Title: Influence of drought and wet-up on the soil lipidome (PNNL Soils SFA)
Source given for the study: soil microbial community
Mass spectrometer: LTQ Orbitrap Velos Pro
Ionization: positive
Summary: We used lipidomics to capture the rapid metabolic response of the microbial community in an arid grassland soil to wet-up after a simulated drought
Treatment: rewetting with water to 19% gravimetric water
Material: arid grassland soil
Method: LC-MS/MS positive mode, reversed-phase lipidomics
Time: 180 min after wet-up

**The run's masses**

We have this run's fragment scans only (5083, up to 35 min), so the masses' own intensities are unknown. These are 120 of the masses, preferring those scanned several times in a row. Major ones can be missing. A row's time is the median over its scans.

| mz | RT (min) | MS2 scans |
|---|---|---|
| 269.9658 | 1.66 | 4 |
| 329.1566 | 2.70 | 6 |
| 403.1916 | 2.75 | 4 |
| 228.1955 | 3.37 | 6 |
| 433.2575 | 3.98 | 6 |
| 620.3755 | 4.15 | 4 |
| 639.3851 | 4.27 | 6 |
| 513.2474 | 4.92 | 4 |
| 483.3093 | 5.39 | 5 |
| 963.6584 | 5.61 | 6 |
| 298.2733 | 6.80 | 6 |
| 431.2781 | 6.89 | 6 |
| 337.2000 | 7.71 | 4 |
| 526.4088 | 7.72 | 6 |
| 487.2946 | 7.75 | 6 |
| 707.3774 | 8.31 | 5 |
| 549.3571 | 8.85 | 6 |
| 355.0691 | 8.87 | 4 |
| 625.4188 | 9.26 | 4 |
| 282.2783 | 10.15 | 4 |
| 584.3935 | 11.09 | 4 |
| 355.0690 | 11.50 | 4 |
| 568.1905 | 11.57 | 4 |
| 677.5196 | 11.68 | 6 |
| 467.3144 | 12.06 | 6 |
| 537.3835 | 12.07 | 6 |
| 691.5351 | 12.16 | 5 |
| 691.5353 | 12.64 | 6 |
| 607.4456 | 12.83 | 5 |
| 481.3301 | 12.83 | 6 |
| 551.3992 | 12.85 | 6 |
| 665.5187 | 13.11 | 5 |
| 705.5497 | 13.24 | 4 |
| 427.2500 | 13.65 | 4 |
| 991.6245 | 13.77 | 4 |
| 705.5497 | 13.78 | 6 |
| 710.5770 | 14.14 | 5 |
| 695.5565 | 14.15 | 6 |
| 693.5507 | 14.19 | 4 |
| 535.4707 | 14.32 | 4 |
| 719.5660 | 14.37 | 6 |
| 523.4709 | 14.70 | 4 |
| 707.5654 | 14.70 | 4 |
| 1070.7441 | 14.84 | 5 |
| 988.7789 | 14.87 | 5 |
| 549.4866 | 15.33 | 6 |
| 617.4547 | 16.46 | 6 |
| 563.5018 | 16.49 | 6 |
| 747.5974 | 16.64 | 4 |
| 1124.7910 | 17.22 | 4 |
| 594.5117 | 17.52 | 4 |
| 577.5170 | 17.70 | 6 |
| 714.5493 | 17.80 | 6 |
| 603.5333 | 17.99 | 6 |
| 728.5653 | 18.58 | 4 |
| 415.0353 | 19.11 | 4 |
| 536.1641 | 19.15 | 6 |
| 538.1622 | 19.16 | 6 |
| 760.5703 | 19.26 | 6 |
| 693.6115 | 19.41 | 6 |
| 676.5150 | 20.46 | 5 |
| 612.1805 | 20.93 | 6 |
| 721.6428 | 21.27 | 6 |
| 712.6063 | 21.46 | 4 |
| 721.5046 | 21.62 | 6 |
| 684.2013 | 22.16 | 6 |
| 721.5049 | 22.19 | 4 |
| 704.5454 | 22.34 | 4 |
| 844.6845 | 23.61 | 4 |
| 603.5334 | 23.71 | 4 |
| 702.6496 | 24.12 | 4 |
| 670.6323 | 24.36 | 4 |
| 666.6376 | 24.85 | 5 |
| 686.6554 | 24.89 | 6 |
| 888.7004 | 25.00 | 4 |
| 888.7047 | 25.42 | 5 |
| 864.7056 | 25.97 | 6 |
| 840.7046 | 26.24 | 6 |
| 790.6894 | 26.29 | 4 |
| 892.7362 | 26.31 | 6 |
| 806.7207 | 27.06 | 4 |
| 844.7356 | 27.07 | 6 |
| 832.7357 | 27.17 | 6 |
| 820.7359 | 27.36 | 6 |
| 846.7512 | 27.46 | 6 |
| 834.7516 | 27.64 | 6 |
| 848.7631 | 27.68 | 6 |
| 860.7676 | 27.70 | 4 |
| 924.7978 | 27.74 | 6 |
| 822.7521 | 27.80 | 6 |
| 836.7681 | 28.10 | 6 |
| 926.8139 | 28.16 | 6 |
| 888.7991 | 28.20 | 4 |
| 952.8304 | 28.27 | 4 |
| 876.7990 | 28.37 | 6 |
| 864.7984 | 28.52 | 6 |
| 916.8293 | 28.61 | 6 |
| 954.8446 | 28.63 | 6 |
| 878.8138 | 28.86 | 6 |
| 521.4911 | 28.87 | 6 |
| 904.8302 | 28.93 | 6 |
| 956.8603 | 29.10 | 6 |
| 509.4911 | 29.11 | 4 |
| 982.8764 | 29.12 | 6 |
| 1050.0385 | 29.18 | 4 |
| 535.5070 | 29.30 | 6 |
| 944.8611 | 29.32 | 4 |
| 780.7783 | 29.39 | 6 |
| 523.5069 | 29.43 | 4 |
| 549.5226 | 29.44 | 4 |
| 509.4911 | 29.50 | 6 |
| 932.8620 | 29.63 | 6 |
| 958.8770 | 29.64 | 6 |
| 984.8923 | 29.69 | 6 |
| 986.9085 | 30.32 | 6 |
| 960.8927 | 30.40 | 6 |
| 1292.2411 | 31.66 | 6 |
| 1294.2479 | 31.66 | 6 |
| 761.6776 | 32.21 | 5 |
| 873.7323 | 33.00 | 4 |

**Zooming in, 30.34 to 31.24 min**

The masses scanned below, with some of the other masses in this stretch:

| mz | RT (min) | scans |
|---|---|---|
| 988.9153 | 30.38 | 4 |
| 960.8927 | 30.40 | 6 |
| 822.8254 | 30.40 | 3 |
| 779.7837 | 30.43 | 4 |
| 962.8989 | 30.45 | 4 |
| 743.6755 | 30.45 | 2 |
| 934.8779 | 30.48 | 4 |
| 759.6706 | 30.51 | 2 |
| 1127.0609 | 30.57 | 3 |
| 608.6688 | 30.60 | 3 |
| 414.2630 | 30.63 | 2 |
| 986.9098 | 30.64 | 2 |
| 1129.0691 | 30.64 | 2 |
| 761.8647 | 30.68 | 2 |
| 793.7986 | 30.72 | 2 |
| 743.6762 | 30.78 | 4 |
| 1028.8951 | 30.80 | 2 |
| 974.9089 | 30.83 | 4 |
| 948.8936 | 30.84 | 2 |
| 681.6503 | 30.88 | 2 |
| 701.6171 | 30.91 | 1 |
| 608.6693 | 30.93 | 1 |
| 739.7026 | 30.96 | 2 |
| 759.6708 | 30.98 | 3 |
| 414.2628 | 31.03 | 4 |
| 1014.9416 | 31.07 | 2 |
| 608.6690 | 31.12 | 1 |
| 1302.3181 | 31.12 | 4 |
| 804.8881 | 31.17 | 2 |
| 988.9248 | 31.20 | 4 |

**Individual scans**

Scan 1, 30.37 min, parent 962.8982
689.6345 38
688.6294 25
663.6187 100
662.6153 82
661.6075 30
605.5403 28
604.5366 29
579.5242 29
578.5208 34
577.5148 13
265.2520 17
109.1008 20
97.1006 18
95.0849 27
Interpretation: Best ion formula, uncertain: C61H118NO6+. What was isolated is the M+2 isotope of that ion.

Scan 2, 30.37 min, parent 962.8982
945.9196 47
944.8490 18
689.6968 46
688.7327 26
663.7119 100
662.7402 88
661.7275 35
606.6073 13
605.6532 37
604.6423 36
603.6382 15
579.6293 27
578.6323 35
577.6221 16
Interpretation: Best ion formula, uncertain: C61H118NO6+. What was isolated is the M+2 isotope of that ion.

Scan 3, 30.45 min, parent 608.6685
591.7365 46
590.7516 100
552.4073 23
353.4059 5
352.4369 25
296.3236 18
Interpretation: Likely inorganic or metal-containing ion. This scan alone may not settle the call. Estimated probability 0.78.

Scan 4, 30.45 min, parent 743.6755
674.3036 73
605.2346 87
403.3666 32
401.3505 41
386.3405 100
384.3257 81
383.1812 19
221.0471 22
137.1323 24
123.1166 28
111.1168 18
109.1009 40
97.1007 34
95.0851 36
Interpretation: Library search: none. Formula: undetermined. Fragments with one fitting formula: 137.1323 C10H17+, 123.1166 C9H15+, 111.1168 C8H15+, 109.1009 C8H13+, 97.1007 C7H13+, 95.0851 C7H11+.

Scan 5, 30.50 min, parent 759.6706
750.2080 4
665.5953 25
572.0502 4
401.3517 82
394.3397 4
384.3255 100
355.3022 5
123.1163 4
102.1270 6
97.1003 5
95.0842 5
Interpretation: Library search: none. Formula: undetermined. Fragments with one fitting formula: 102.1270 C6H16N+, 97.1003 C7H13+.

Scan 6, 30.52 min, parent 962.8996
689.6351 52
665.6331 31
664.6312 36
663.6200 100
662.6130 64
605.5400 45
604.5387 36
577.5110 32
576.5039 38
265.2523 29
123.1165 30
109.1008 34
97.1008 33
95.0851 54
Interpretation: Best ion formula, uncertain: C61H118NO6+. What was isolated is the M+2 isotope of that ion. Estimated probability 0.71.

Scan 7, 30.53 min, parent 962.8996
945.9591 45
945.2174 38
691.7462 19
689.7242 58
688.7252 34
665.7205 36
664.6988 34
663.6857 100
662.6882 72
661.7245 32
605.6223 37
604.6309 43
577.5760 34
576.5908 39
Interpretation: Best ion formula, uncertain: C61H118NO6+. What was isolated is the M+2 isotope of that ion.

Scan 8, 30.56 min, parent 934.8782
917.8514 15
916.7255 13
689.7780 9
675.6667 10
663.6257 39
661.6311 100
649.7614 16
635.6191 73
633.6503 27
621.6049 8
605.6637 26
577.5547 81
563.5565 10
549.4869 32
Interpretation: Ion formula C59H116NO6+; adduct and structure open. Estimated probability 0.96. Class: Glycerolipids.
Peaks:
- 549.4869: C35H65O4+
- 577.5547: C38H73O3+
- 633.6503: C43H85O2+
- 663.6257: C43H83O4+
- 675.6667: C45H87O3+
- 917.8514: C59H113O6+

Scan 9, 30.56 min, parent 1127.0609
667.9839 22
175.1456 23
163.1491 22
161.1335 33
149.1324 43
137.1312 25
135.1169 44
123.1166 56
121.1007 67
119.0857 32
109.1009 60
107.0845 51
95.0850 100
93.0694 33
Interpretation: Best ion formula, uncertain: C80H136NO+. Estimated probability 0.62.
Possible structures for C80H132O [M+NH4]+ (probability):
- Dolichol-16, CC(C)=CCCC(C)=CCCC(C)=CCCC(C)=CCCC(C)=CCCC(C)=CCCC(C)=CCCC(C)=CCCC(C)=CCCC(C)=CCCC(C)=CCCC(C)=CCCC(C)=CCCC(C)=CCCC(C)=CCCC(C)CCO, p=29%
- none of these, p=71%
Peaks:
- 93.0694: C7H9+
- 95.0850: C7H11+
- 107.0845: C8H11+
- 109.1009: C8H13+
- 119.0857: C9H11+
- 121.1007: C9H13+
- 123.1166: C9H15+
- 135.1169: C10H15+
- 137.1312: C10H17+
- 149.1324: C11H17+

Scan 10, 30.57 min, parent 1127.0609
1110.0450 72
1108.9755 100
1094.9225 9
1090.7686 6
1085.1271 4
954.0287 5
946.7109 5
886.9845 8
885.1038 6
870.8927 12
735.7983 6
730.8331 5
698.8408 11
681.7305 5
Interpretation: Best ion formula, uncertain: C73H140NO6+. This scan alone may not settle the call.

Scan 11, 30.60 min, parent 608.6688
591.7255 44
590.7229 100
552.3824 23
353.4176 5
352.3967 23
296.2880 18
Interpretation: Likely inorganic or metal-containing ion. This scan alone may not settle the call. Estimated probability 0.78.

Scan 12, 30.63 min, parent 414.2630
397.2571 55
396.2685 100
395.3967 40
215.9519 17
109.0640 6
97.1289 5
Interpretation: Ion formula C25H36NO4+; adduct and structure open. This scan alone may not settle the call. Much of the strong signal is not assigned to this ion.

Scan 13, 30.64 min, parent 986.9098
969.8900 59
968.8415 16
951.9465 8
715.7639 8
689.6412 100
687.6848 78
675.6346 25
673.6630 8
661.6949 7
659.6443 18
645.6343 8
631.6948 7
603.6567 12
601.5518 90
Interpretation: Best ion formula, uncertain: C63H120NO6+. This scan alone may not settle the call. Estimated probability 0.75.
Peaks:
- 601.5518: C40H73O3+
- 689.6412: C45H85O4+
- 715.7639: C50H99O+

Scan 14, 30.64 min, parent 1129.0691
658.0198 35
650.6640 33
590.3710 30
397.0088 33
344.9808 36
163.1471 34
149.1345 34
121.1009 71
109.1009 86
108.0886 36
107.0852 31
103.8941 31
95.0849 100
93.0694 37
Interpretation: Best ion formula, uncertain: C73H140NO6+. What was isolated is the M+2 isotope of that ion.

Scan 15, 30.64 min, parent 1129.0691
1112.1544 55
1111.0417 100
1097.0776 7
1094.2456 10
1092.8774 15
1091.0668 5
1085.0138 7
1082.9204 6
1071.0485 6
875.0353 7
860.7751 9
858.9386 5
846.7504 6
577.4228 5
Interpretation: Best ion formula, uncertain: C73H140NO6+.

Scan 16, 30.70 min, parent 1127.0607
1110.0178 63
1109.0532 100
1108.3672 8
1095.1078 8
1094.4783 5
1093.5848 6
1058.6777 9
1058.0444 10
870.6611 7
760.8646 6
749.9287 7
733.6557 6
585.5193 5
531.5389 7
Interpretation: Best ion formula, uncertain: C73H140NO6+. Estimated probability 0.55.
Peaks:
- 760.8646: C53H110N+
- 1058.0444: C70H137O5+
- 1109.0532: C73H138NO5+

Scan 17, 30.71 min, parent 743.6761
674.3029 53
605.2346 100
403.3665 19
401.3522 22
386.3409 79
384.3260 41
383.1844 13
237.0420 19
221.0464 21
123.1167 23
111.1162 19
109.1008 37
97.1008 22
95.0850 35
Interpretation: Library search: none. Formula: undetermined. Fragments with one fitting formula: 123.1167 C9H15+, 111.1162 C8H15+, 109.1008 C8H13+, 97.1008 C7H13+, 95.0850 C7H11+.

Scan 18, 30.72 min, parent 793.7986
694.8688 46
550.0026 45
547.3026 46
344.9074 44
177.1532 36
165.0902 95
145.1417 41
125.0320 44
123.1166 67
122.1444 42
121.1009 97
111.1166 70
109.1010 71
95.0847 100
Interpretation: Best ion formula, uncertain: C52H105O4+. This scan alone may not settle the call.

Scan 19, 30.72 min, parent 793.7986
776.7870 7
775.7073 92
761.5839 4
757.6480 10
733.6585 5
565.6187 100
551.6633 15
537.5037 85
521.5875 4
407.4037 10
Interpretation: Best ion formula, uncertain: C52H105O4+. This scan alone may not settle the call.

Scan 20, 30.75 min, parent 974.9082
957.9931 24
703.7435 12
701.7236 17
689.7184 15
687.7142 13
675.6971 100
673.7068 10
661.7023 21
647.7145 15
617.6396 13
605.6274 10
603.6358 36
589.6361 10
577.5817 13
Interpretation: Best ion formula, uncertain: C62H120NO6+.

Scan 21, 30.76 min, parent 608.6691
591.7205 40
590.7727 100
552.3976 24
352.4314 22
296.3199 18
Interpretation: Likely inorganic or metal-containing ion. Estimated probability 0.80.

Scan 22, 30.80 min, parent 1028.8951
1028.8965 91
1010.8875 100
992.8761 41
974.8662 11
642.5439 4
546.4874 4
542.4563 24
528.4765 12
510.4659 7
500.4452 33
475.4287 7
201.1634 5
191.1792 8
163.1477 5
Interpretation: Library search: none. Formula: undetermined. Mass differences fit H2O to 1010.8875, 2 H2O to 992.8761, 3 H2O to 974.8662.

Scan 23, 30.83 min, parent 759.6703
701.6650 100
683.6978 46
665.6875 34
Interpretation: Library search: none. Ranked ion formulas (unconfirmed): C44H92N2O5P+ 0.08.

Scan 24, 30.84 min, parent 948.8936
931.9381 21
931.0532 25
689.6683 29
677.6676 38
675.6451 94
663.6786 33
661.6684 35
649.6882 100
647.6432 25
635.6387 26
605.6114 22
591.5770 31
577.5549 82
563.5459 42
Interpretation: Best ion formula, uncertain: C60H118NO6+.

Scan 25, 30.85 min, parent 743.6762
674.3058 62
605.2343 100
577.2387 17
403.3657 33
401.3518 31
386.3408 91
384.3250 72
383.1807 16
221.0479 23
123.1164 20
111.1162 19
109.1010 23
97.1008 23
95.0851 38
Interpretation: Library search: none. Formula: undetermined. Fragments with one fitting formula: 123.1164 C9H15+, 111.1162 C8H15+, 109.1010 C8H13+, 97.1008 C7H13+, 95.0851 C7H11+.

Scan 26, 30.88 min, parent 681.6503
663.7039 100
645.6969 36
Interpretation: Likely inorganic or metal-containing ion. Estimated probability 0.65.

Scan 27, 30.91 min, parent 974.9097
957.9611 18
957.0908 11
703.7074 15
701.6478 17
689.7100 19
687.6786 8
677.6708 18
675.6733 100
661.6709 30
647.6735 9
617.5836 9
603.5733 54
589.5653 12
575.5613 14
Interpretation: Best ion formula, uncertain: C62H120NO6+.

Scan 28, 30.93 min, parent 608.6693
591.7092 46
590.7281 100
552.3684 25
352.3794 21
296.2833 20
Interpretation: Likely inorganic or metal-containing ion. Estimated probability 0.80.

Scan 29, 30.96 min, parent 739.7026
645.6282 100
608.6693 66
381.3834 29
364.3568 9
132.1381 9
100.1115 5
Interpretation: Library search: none. Ranked ion formulas (unconfirmed): C49H91N2O2+ 0.55. Under C49H91N2O2+: assigned ions: 608.6693 C41H86NO+, 381.3834 C24H49N2O+, 364.3568 C24H46NO+, 132.1381 C7H18NO+, 100.1115 C6H14N+.

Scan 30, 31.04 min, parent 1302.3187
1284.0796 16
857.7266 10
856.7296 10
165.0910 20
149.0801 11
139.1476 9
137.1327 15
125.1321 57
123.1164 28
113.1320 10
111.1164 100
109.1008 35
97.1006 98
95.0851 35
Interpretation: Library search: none. Formula: undetermined. Fragments with one fitting formula: 139.1476 C10H19+, 137.1327 C10H17+, 125.1321 C9H17+, 123.1164 C9H15+, 113.1320 C8H17+, 111.1164 C8H15+, 109.1008 C8H13+, 97.1006 C7H13+, 95.0851 C7H11+.

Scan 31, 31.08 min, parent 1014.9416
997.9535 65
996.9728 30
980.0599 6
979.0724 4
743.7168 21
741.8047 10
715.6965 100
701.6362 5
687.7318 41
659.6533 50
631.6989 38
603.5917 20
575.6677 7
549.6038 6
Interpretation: Best ion formula, uncertain: C65H124NO6+. Estimated probability 0.58.
Peaks:
- 715.6965: C48H91O3+
- 743.7168: C49H93NO3+•

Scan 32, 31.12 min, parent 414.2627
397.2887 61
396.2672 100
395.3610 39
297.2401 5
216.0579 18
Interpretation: Best ion formula, uncertain: C25H36NO4+. Much of the strong signal is not assigned to this ion.

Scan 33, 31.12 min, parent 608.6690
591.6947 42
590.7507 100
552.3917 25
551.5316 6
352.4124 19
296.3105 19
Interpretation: Likely inorganic or metal-containing ion. Estimated probability 0.80.

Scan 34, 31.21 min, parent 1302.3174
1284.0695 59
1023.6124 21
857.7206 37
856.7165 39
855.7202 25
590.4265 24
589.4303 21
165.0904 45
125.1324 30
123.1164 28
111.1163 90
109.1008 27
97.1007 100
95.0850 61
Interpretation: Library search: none. Formula: undetermined. Fragments with one fitting formula: 125.1324 C9H17+, 123.1164 C9H15+, 111.1163 C8H15+, 109.1008 C8H13+, 97.1007 C7H13+, 95.0850 C7H11+.

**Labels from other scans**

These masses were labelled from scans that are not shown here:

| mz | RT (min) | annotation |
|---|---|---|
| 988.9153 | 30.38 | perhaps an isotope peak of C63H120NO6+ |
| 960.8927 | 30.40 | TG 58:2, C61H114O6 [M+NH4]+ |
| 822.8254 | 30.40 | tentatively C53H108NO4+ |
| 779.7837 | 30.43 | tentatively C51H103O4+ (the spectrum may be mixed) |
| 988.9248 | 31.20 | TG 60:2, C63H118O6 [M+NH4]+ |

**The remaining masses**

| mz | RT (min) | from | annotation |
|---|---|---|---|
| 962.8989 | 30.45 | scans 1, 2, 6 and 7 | perhaps an isotope peak of C61H118NO6+ |
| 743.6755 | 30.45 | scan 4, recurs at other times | unassigned (perhaps background, or a peak's tail) |
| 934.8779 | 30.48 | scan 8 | C59H116NO6+ |
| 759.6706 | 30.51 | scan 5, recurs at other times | unassigned (perhaps background, or a peak's tail) |
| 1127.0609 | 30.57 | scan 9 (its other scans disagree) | tentatively C80H136NO+ |
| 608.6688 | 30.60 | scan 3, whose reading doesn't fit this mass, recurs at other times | unassigned (perhaps background, or a peak's tail) |
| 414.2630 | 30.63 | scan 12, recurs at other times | probably C25H36NO4+ (the spectrum may be mixed) (perhaps background, or a peak's tail) |
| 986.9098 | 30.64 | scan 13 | tentatively C63H120NO6+ |
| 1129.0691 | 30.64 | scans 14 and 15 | perhaps an isotope peak of C73H140NO6+ |
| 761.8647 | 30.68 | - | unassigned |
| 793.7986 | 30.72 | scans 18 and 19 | tentatively C52H105O4+ |
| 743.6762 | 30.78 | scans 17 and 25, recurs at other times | unassigned (perhaps background, or a peak's tail) |
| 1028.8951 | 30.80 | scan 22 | unassigned |
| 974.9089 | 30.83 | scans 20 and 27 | tentatively C62H120NO6+ |
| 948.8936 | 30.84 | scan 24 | tentatively C60H118NO6+ |
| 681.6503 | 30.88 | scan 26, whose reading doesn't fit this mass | unassigned |
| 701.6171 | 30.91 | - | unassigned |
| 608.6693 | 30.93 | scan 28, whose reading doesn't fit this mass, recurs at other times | unassigned (perhaps background, or a peak's tail) |
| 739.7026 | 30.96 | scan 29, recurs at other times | unassigned (perhaps background, or a peak's tail) |
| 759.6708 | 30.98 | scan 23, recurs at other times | unassigned (perhaps background, or a peak's tail) |
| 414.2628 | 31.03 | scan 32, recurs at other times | tentatively C25H36NO4+ (the spectrum may be mixed) (perhaps background, or a peak's tail) |
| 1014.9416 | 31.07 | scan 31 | tentatively C65H124NO6+ |
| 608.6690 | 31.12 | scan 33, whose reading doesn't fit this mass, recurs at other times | unassigned (perhaps background, or a peak's tail) |
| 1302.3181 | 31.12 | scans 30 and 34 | unassigned |
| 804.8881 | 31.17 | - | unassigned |